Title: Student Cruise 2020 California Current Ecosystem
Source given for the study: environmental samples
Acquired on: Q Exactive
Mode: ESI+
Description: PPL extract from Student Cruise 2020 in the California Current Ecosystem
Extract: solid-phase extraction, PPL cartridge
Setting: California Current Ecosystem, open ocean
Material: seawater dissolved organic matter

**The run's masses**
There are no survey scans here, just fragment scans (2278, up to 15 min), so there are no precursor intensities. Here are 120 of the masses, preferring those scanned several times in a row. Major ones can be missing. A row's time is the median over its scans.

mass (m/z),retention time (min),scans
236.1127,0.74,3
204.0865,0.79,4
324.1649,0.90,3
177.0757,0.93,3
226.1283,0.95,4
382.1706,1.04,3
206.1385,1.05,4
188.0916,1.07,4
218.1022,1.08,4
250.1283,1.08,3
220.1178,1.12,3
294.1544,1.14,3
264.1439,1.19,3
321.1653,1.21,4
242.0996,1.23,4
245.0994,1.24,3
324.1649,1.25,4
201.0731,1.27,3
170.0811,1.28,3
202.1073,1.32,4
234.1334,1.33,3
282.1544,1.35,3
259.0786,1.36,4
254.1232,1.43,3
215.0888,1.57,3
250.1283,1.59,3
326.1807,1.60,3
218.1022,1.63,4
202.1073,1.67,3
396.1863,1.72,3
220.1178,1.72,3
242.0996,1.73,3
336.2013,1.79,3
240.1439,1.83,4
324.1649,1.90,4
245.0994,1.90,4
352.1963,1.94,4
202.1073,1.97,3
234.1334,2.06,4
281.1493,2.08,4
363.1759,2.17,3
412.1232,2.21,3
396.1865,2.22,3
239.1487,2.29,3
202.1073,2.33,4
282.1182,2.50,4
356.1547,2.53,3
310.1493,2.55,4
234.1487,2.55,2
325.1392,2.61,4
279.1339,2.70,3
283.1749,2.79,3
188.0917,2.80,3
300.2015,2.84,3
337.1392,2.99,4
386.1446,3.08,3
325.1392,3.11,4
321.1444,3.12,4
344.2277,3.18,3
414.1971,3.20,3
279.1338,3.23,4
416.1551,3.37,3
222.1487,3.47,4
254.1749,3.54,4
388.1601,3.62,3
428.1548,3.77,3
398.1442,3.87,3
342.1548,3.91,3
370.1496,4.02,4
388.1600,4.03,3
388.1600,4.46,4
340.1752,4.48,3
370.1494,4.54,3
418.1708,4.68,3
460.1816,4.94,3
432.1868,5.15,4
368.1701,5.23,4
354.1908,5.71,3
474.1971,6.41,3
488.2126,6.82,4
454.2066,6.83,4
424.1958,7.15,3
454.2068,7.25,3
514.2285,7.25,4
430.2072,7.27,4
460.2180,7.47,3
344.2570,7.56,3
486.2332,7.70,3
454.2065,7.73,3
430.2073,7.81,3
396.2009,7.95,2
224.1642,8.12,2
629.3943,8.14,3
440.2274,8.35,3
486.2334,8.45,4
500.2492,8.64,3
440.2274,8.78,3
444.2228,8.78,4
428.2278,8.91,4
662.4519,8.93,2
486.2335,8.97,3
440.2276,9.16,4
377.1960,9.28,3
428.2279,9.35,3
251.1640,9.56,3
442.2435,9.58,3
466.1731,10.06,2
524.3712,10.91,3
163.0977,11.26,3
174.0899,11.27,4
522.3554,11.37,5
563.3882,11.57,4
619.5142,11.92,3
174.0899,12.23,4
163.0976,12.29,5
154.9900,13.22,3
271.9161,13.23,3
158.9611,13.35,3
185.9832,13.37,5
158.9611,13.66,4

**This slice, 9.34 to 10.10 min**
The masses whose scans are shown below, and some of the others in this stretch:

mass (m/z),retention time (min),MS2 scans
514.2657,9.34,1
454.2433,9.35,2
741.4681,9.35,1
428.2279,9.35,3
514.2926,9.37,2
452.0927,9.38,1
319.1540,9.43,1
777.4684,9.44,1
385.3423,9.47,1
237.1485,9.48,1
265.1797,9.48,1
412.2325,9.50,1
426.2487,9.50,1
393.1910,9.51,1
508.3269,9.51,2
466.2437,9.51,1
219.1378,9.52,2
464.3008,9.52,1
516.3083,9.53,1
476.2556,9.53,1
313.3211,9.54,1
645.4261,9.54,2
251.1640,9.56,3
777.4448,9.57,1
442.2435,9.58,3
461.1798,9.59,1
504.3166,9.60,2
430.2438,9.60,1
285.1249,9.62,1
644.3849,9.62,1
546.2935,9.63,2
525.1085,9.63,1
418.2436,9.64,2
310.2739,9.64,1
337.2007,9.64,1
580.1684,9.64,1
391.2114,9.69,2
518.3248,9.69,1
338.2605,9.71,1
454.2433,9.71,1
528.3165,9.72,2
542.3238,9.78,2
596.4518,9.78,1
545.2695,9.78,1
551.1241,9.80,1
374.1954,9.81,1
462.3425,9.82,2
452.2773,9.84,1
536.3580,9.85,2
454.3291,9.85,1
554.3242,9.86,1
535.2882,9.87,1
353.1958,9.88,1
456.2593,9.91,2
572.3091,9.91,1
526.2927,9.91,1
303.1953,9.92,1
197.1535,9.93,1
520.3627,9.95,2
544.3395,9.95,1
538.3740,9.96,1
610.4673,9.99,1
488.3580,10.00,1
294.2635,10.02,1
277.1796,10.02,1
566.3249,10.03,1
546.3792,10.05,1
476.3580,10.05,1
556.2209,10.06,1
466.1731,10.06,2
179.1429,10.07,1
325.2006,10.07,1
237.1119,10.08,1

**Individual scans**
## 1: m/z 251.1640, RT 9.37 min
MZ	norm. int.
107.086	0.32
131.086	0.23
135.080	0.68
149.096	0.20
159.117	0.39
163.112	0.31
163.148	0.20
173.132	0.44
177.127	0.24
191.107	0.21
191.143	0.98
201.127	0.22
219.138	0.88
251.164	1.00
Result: C15H23O3+; most likely C15H22O3 as [M+H]+. No structure assigned. Estimated probability 0.97.
Annotated peaks: 251.164 C15H23O3+ precursor | 219.138 C14H19O2+ | 201.127 C14H17O+ | 191.143 C13H19O+ | 191.107 C12H15O2+ | 177.127 C12H17O+ | 173.132 C13H17+ | 163.148 C12H19+ | 163.112 C11H15O+ | 159.117 C12H15+ | 149.096 C10H13O+ | 135.080 C9H11O+ | 131.086 C10H11+ | 107.086 C8H11+

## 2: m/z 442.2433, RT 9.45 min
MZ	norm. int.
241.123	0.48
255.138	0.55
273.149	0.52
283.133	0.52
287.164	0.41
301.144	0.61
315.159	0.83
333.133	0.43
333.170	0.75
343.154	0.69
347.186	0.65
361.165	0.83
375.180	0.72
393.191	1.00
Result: C22H36NO8+; most likely C22H32O8 as [M+NH4]+. No structure assigned. Estimated probability 0.96.
Annotated peaks: 393.191 C21H29O7+ | 375.180 C21H27O6+ | 361.165 C20H25O6+ | 347.186 C20H27O5+ | 343.154 C20H23O5+ | 333.170 C19H25O5+ | 315.159 C19H23O4+ | 241.123 C16H17O2+

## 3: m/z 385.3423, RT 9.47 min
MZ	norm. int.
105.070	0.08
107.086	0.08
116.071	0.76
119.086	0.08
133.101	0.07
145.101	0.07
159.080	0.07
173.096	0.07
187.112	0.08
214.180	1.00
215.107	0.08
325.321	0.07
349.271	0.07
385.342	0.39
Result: C22H45N2O3+; most likely C22H44N2O3 as [M+H]+. No structure assigned. A better scan would help confirm this. Estimated probability 0.90.
Annotated peaks: 385.342 C22H45N2O3+ precursor | 325.321 C20H41N2O+ | 214.180 C12H24NO2+ | 187.112 C13H15O+ | 173.096 C12H13O+ | 159.080 C11H11O+ | 145.101 C11H13+ | 133.101 C10H13+ | 119.086 C9H11+ | 116.071 C5H10NO2+ | 107.086 C8H11+ | 105.070 C8H9+

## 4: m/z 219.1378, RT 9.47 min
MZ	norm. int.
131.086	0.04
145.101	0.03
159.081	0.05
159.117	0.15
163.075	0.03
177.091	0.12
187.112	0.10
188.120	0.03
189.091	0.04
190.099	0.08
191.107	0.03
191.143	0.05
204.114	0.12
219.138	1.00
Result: Ion formula C14H19O2+; adduct and structure open. Estimated probability 1.00.
Annotated peaks: 219.138 C14H19O2+ precursor | 204.114 C13H16O2+• | 191.143 C13H19O+ | 191.107 C12H15O2+ | 190.099 C12H14O2+• | 189.091 C12H13O2+ | 188.120 C13H16O+• | 187.112 C13H15O+ | 177.091 C11H13O2+ | 163.075 C10H11O2+ | 159.117 C12H15+ | 159.081 C11H11O+ | 145.101 C11H13+ | 131.086 C10H11+

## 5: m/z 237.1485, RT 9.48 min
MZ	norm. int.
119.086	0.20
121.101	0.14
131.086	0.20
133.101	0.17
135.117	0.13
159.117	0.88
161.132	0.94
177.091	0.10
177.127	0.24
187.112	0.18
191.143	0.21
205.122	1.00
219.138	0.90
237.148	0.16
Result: C14H21O3+; most likely C14H20O3 as [M+H]+. No structure assigned. Estimated probability 0.90.
Annotated peaks: 237.148 C14H21O3+ precursor | 219.138 C14H19O2+ | 205.122 C13H17O2+ | 191.143 C13H19O+ | 187.112 C13H15O+ | 177.127 C12H17O+ | 177.091 C11H13O2+ | 161.132 C12H17+ | 159.117 C12H15+ | 135.117 C10H15+ | 133.101 C10H13+ | 131.086 C10H11+ | 121.101 C9H13+ | 119.086 C9H11+

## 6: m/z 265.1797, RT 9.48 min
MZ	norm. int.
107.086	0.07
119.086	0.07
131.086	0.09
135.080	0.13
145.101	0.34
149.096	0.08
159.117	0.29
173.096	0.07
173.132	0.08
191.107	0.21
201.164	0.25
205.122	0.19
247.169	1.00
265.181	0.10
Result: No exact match. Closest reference: parthenolide, C=C1C(=O)OC2C1CCC(C)=CCCC1(C)OC21 ([M+H]+ 249.1485), shifted by +16.0313 (+CH4). Ion C16H25O3+, neutral C16H24O3. The formula is firmer than the structure.
Annotated peaks: 265.181 C16H25O3+ precursor | 247.169 C16H23O2+ | 205.122 C13H17O2+ | 201.164 C15H21+ | 191.107 C12H15O2+ | 173.132 C13H17+ | 159.117 C12H15+ | 149.096 C10H13O+ | 145.101 C11H13+ | 131.086 C10H11+ | 119.086 C9H11+ | 107.086 C8H11+

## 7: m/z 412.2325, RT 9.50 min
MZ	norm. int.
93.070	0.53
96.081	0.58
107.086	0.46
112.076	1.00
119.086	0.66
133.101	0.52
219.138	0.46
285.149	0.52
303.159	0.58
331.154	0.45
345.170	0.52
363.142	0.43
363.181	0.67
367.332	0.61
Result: Ion formula C21H34NO7+; adduct and structure open. Estimated probability 0.98.
Annotated peaks: 363.181 C20H27O6+ | 345.170 C20H25O5+ | 303.159 C18H23O4+ | 285.149 C18H21O3+ | 219.138 C14H19O2+ | 133.101 C10H13+ | 119.086 C9H11+ | 107.086 C8H11+ | 93.070 C7H9+

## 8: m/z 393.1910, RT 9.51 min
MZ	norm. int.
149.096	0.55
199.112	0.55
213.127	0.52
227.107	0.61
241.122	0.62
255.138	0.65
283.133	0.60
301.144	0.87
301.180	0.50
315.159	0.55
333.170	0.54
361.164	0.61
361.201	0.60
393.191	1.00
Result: Ion formula C21H29O7+; adduct and structure open. Estimated probability 0.91.
Annotated peaks: 393.191 C21H29O7+ precursor | 333.170 C19H25O5+ | 315.159 C19H23O4+ | 301.180 C19H25O3+ | 301.144 C18H21O4+ | 283.133 C18H19O3+ | 255.138 C17H19O2+ | 227.107 C15H15O2+ | 213.127 C15H17O+ | 199.112 C14H15O+ | 149.096 C10H13O+

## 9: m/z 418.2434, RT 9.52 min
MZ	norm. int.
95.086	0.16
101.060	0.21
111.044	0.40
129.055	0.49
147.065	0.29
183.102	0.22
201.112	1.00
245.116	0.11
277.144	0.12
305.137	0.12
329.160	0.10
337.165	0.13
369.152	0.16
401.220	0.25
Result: Ion formula C20H36NO8+; adduct and structure open. Estimated probability 1.00.
Annotated peaks: 337.165 C18H25O6+ | 329.160 C16H25O7+ | 201.112 C10H17O4+ | 183.102 C10H15O3+ | 147.065 C6H11O4+ | 129.055 C6H9O3+ | 111.044 C6H7O2+ | 101.060 C5H9O2+ | 95.086 C7H11+

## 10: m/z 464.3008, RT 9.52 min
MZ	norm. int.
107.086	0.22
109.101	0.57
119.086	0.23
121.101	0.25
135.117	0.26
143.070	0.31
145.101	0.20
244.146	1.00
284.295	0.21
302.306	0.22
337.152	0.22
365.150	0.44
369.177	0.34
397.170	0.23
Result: Ion formula C26H42NO6+; adduct and structure open. Estimated probability 0.99.
Annotated peaks: 337.152 C17H23NO6+• | 284.295 C18H38NO+ | 244.146 C16H20O2+• | 145.101 C11H13+ | 143.070 C7H11O3+ | 135.117 C10H15+ | 121.101 C9H13+ | 119.086 C9H11+ | 109.101 C8H13+ | 107.086 C8H11+

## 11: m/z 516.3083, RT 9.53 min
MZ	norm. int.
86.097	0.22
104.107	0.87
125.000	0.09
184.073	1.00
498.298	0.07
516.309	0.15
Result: [M+H]+ of LPC 18:4, C26H46NO7P (rule-based lipid annotation).
Annotated peaks: 516.309 C26H47NO7P+ precursor | 498.298 C26H45NO6P+ | 184.073 C5H15NO4P+ | 125.000 C2H6O4P+ | 104.107 C5H14NO+ | 86.097 C5H12N+

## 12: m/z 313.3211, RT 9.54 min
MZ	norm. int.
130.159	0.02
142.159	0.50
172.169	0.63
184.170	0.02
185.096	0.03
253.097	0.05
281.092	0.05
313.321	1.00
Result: C19H41N2O+; most likely C19H40N2O as [M+H]+. No structure assigned. Estimated probability 0.97.
Annotated peaks: 313.321 C19H41N2O+ precursor | 172.169 C10H22NO+ | 142.159 C9H20N+

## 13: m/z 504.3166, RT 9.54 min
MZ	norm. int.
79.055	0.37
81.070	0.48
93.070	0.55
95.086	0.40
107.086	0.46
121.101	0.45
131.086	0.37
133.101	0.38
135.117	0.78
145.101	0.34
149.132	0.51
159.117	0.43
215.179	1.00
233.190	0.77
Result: Ion formula C25H46NO9+; adduct and structure open. Estimated probability 0.91.
Annotated peaks: 233.190 C16H25O+ | 215.179 C16H23+ | 159.117 C12H15+ | 149.132 C11H17+ | 145.101 C11H13+ | 135.117 C10H15+ | 133.101 C10H13+ | 131.086 C10H11+ | 121.101 C9H13+ | 107.086 C8H11+ | 95.086 C7H11+ | 93.070 C7H9+ | 81.070 C6H9+ | 79.055 C6H7+

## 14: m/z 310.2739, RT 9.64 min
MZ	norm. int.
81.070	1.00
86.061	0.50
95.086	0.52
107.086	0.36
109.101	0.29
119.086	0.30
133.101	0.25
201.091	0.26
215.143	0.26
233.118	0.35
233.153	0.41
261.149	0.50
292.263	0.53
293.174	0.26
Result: Ion formula C19H36NO2+; adduct and structure open. Estimated probability 1.00.
Annotated peaks: 133.101 C10H13+ | 119.086 C9H11+ | 109.101 C8H13+ | 107.086 C8H11+ | 95.086 C7H11+ | 81.070 C6H9+

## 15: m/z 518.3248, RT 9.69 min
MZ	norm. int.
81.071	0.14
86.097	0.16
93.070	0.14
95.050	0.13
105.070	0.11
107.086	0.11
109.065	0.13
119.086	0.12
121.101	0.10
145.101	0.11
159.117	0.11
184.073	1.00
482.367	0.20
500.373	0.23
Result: Tentative composition C26H49NO7P+. A better scan would help confirm this. Estimated probability 0.66.
Annotated peaks: 184.073 C5H15NO4P+ | 159.117 C12H15+ | 145.101 C11H13+ | 121.101 C9H13+ | 119.086 C9H11+ | 109.065 C7H9O+ | 107.086 C8H11+ | 105.070 C8H9+ | 95.050 C6H7O+ | 93.070 C7H9+ | 86.097 C5H12N+ | 81.071 C6H9+

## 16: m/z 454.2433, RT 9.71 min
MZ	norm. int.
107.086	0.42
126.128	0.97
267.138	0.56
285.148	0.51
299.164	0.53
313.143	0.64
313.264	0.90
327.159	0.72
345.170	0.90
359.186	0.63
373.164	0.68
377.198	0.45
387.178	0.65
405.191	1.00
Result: Ion formula C23H36NO8+; adduct and structure open. Estimated probability 1.00.
Annotated peaks: 405.191 C22H29O7+ | 377.198 C21H29O6+ | 359.186 C21H27O5+ | 345.170 C20H25O5+ | 327.159 C20H23O4+ | 107.086 C8H11+

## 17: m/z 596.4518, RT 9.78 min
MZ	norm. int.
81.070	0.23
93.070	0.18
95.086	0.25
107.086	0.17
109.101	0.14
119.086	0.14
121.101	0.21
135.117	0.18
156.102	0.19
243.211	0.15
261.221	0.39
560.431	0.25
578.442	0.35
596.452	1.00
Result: Formula C34H61NO7 ([M+H]+), rings plus double bonds: 5. No structure assigned.
Annotated peaks: 596.452 C34H62NO7+ precursor | 578.442 C34H60NO6+ | 560.431 C34H58NO5+ | 261.221 C18H29O+ | 243.211 C18H27+ | 156.102 C8H14NO2+ | 135.117 C10H15+ | 121.101 C9H13+ | 119.086 C9H11+ | 109.101 C8H13+ | 107.086 C8H11+ | 95.086 C7H11+ | 93.070 C7H9+ | 81.070 C6H9+

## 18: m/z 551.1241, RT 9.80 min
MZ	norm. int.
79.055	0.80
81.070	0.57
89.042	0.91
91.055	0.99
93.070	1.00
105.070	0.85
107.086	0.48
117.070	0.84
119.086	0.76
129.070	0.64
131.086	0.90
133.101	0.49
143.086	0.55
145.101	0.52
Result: Formula only (level 4): ion C24H20FN8O5S+; adduct uncertain.
Annotated peaks: 145.101 C11H13+ | 143.086 C11H11+ | 133.101 C10H13+ | 131.086 C10H11+ | 129.070 C10H9+ | 119.086 C9H11+ | 117.070 C9H9+ | 107.086 C8H11+ | 105.070 C8H9+ | 89.042 C4H9S+ | 81.070 C6H9+

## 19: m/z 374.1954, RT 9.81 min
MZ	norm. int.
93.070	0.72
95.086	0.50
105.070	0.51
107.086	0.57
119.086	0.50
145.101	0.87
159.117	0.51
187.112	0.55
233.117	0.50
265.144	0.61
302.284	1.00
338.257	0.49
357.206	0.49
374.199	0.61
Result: Tentative composition C21H28NO5+. A better scan would help confirm this. Estimated probability 0.88.
Annotated peaks: 374.199 C21H28NO5+ precursor | 265.144 C15H21O4+ | 233.117 C14H17O3+ | 187.112 C13H15O+ | 159.117 C12H15+ | 145.101 C11H13+ | 119.086 C9H11+ | 107.086 C8H11+ | 105.070 C8H9+ | 95.086 C7H11+ | 93.070 C7H9+

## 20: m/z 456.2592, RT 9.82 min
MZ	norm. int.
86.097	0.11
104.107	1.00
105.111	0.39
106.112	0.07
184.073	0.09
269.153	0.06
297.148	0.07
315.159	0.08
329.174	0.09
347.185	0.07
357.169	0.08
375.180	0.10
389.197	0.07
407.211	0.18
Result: Ion formula C23H38NO8+; adduct and structure open. Estimated probability 1.00.
Annotated peaks: 389.197 C22H29O6+

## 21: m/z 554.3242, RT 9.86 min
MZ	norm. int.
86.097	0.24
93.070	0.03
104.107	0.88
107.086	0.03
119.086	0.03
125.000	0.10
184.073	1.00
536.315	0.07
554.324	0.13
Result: lysophosphatidylcholine; LPC 21:6; C29H48NO7P; [M+H]+.
Annotated peaks: 554.324 C29H49NO7P+ precursor | 536.315 C29H47NO6P+ | 184.073 C5H15NO4P+ | 125.000 C2H6O4P+ | 104.107 C5H14NO+ | 86.097 C5H12N+

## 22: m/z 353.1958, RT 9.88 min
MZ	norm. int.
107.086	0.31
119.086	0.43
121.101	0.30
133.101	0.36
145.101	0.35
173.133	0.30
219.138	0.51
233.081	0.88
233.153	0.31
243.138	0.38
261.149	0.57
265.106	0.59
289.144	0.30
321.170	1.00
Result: C19H29O6+; most likely C19H28O6 as [M+H]+. No structure assigned. Estimated probability 0.90.
Annotated peaks: 321.170 C18H25O5+ | 289.144 C17H21O4+ | 261.149 C16H21O3+ | 243.138 C16H19O2+ | 233.153 C15H21O2+ | 219.138 C14H19O2+ | 173.133 C13H17+ | 145.101 C11H13+ | 133.101 C10H13+ | 121.101 C9H13+ | 119.086 C9H11+ | 107.086 C8H11+

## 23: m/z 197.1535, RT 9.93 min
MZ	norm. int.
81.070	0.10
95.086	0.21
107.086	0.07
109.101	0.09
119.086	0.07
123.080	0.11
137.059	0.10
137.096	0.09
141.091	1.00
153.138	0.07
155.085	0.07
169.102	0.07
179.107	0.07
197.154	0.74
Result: Ion formula C12H21O2+; adduct and structure open. Estimated probability 1.00.
Annotated peaks: 197.154 C12H21O2+ precursor | 141.091 C8H13O2+ | 137.096 C9H13O+ | 123.080 C8H11O+ | 119.086 C9H11+ | 109.101 C8H13+ | 107.086 C8H11+ | 95.086 C7H11+ | 81.070 C6H9+

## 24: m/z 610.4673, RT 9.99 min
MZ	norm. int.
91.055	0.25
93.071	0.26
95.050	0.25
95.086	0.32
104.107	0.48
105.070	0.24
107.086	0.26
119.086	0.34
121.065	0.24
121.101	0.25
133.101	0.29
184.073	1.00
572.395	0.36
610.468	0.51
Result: Low-mass fragments fit 133.101 C10H13+, 121.101 C9H13+, 121.065 C8H9O+, 119.086 C9H11+, 107.086 C8H11+, 105.070 C8H9+, 104.107 C5H14NO+, 95.086 C7H11+, 95.050 C6H7O+, 93.071 C7H9+, 91.055 C7H7+. Often a marker: 104.107 (choline), 91.055 (benzyl or tropylium); isomers are possible.

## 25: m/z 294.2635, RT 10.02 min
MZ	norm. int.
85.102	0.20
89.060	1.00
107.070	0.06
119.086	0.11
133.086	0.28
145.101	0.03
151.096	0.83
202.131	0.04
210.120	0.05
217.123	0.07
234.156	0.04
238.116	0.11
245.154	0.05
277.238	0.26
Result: C15H36NO4+; most likely C15H32O4 as [M+NH4]+. No structure assigned. Estimated probability 0.95. Likely class: Organooxygen compounds.
Structure candidates for C15H32O4 [M+NH4]+, most likely first: 2-[2-(2-nonoxyethoxy)ethoxy]ethanol, CCCCCCCCCOCCOCCOCCO, p=0.45 | 2-[2-[2-(7-methyloctoxy)ethoxy]ethoxy]ethanol, CC(C)CCCCCCOCCOCCOCCO, p=0.04 | not listed, p=0.51
Annotated peaks: 277.238 C15H33O4+ | 151.096 C6H15O4+ | 119.086 C9H11+ | 107.070 C4H11O3+ | 85.102 C6H13+

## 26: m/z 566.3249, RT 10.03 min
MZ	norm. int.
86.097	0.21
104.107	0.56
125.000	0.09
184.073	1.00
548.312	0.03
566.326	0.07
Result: A weak lead: LPC 22:7, C30H48NO7P, [M+H]+. Estimated probability 0.75.
Annotated peaks: 566.326 C30H49NO7P+ precursor | 184.073 C5H15NO4P+ | 125.000 C2H6O4P+ | 104.107 C5H14NO+ | 86.097 C5H12N+

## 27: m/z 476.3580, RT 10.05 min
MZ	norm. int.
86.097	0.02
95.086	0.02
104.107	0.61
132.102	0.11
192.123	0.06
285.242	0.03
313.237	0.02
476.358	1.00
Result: Tentative composition C25H50NO7+. Estimated probability 0.61.
Annotated peaks: 476.358 C25H50NO7+ precursor | 285.242 C17H33O3+ | 192.123 C8H18NO4+ | 132.102 C6H14NO2+ | 104.107 C5H14NO+ | 95.086 C7H11+

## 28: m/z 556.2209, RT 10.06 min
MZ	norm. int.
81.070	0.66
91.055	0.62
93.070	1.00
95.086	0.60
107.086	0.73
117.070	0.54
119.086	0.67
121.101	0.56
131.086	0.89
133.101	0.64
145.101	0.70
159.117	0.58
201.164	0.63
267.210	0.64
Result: Low-mass fragments fit 133.101 C10H13+, 131.086 C10H11+, 121.101 C9H13+, 119.086 C9H11+, 117.070 C9H9+, 107.086 C8H11+, 95.086 C7H11+, 93.070 C7H9+, 91.055 C7H7+, 81.070 C6H9+. Often a marker: 91.055 (benzyl or tropylium); isomers are possible.

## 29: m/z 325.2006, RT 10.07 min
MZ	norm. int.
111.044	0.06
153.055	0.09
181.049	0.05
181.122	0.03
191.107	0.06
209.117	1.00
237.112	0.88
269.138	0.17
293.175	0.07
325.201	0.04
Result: C18H29O5+; most likely C18H28O5 as [M+H]+. No structure assigned. Estimated probability 0.84.
Annotated peaks: 325.201 C18H29O5+ precursor | 293.175 C17H25O4+ | 269.138 C14H21O5+ | 237.112 C13H17O4+ | 209.117 C12H17O3+ | 191.107 C12H15O2+ | 181.049 C9H9O4+ | 153.055 C8H9O3+ | 111.044 C6H7O2+

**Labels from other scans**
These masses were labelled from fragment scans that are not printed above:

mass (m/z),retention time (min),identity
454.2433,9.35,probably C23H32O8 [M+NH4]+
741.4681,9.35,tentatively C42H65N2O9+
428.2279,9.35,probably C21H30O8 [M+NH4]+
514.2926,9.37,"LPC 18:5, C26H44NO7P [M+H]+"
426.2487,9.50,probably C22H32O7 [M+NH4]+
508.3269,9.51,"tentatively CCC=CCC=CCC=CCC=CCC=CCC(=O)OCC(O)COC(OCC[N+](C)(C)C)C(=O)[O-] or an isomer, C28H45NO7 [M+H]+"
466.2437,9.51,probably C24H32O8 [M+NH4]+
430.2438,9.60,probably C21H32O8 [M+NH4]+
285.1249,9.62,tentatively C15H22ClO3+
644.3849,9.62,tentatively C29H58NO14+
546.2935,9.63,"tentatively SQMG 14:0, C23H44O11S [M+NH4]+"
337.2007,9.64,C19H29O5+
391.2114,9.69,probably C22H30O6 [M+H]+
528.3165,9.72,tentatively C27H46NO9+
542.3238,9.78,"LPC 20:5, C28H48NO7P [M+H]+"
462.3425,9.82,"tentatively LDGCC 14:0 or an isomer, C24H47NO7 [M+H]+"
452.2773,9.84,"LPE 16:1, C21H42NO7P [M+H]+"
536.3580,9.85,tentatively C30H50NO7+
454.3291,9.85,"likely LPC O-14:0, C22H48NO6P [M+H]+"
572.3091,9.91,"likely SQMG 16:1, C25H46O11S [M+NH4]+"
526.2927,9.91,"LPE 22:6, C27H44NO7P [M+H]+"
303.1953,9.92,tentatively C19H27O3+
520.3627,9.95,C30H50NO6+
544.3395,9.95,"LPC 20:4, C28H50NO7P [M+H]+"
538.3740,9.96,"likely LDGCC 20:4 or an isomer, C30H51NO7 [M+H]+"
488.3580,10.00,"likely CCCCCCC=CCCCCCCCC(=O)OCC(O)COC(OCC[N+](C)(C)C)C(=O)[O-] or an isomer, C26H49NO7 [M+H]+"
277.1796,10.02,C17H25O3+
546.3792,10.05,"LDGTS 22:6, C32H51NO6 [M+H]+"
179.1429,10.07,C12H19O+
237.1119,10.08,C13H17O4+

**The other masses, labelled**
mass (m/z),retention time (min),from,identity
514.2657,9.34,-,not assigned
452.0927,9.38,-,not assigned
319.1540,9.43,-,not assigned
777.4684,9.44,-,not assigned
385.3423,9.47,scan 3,probably C22H44N2O3 [M+H]+
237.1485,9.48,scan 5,probably C14H20O3 [M+H]+
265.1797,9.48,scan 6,probably C16H24O3 [M+H]+
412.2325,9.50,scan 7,C21H34NO7+
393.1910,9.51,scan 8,C21H29O7+
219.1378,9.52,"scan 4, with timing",probably [M+H-H2O]+ of the molecule that gives 237.1485 (C14H20O3)
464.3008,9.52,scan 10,C26H42NO6+
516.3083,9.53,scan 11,"LPC 18:4, C26H46NO7P [M+H]+"
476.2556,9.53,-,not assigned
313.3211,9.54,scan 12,probably C19H40N2O [M+H]+
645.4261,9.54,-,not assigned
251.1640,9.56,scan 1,probably C15H22O3 [M+H]+
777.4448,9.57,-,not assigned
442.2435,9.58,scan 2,probably C22H32O8 [M+NH4]+
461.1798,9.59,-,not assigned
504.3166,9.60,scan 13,C25H46NO9+
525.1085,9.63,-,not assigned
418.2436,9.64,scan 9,C20H36NO8+
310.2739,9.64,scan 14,C19H36NO2+
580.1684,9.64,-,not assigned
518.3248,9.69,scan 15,tentatively C26H49NO7P+
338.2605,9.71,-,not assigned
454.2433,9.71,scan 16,C23H36NO8+
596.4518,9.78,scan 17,probably C34H61NO7 [M+H]+
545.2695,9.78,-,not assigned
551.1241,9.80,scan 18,C24H20FN8O5S+
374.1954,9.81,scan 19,tentatively C21H28NO5+
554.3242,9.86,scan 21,"LPC 21:6, C29H48NO7P [M+H]+"
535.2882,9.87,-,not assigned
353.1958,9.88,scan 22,probably C19H28O6 [M+H]+
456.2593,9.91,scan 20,C23H38NO8+
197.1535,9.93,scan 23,C12H21O2+
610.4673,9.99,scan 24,not assigned
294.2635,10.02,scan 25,probably C15H32O4 [M+NH4]+
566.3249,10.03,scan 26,"tentatively LPC 22:7, C30H48NO7P [M+H]+"
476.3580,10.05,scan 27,tentatively C25H50NO7+
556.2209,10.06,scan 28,not assigned
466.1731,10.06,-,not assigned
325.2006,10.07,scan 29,probably C18H28O5 [M+H]+

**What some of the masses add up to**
- At 9.48 min, 2 masses probably come from one molecule, C14H20O3: 237.1485 [M+H]+ and 219.1378 [M+H-H2O]+.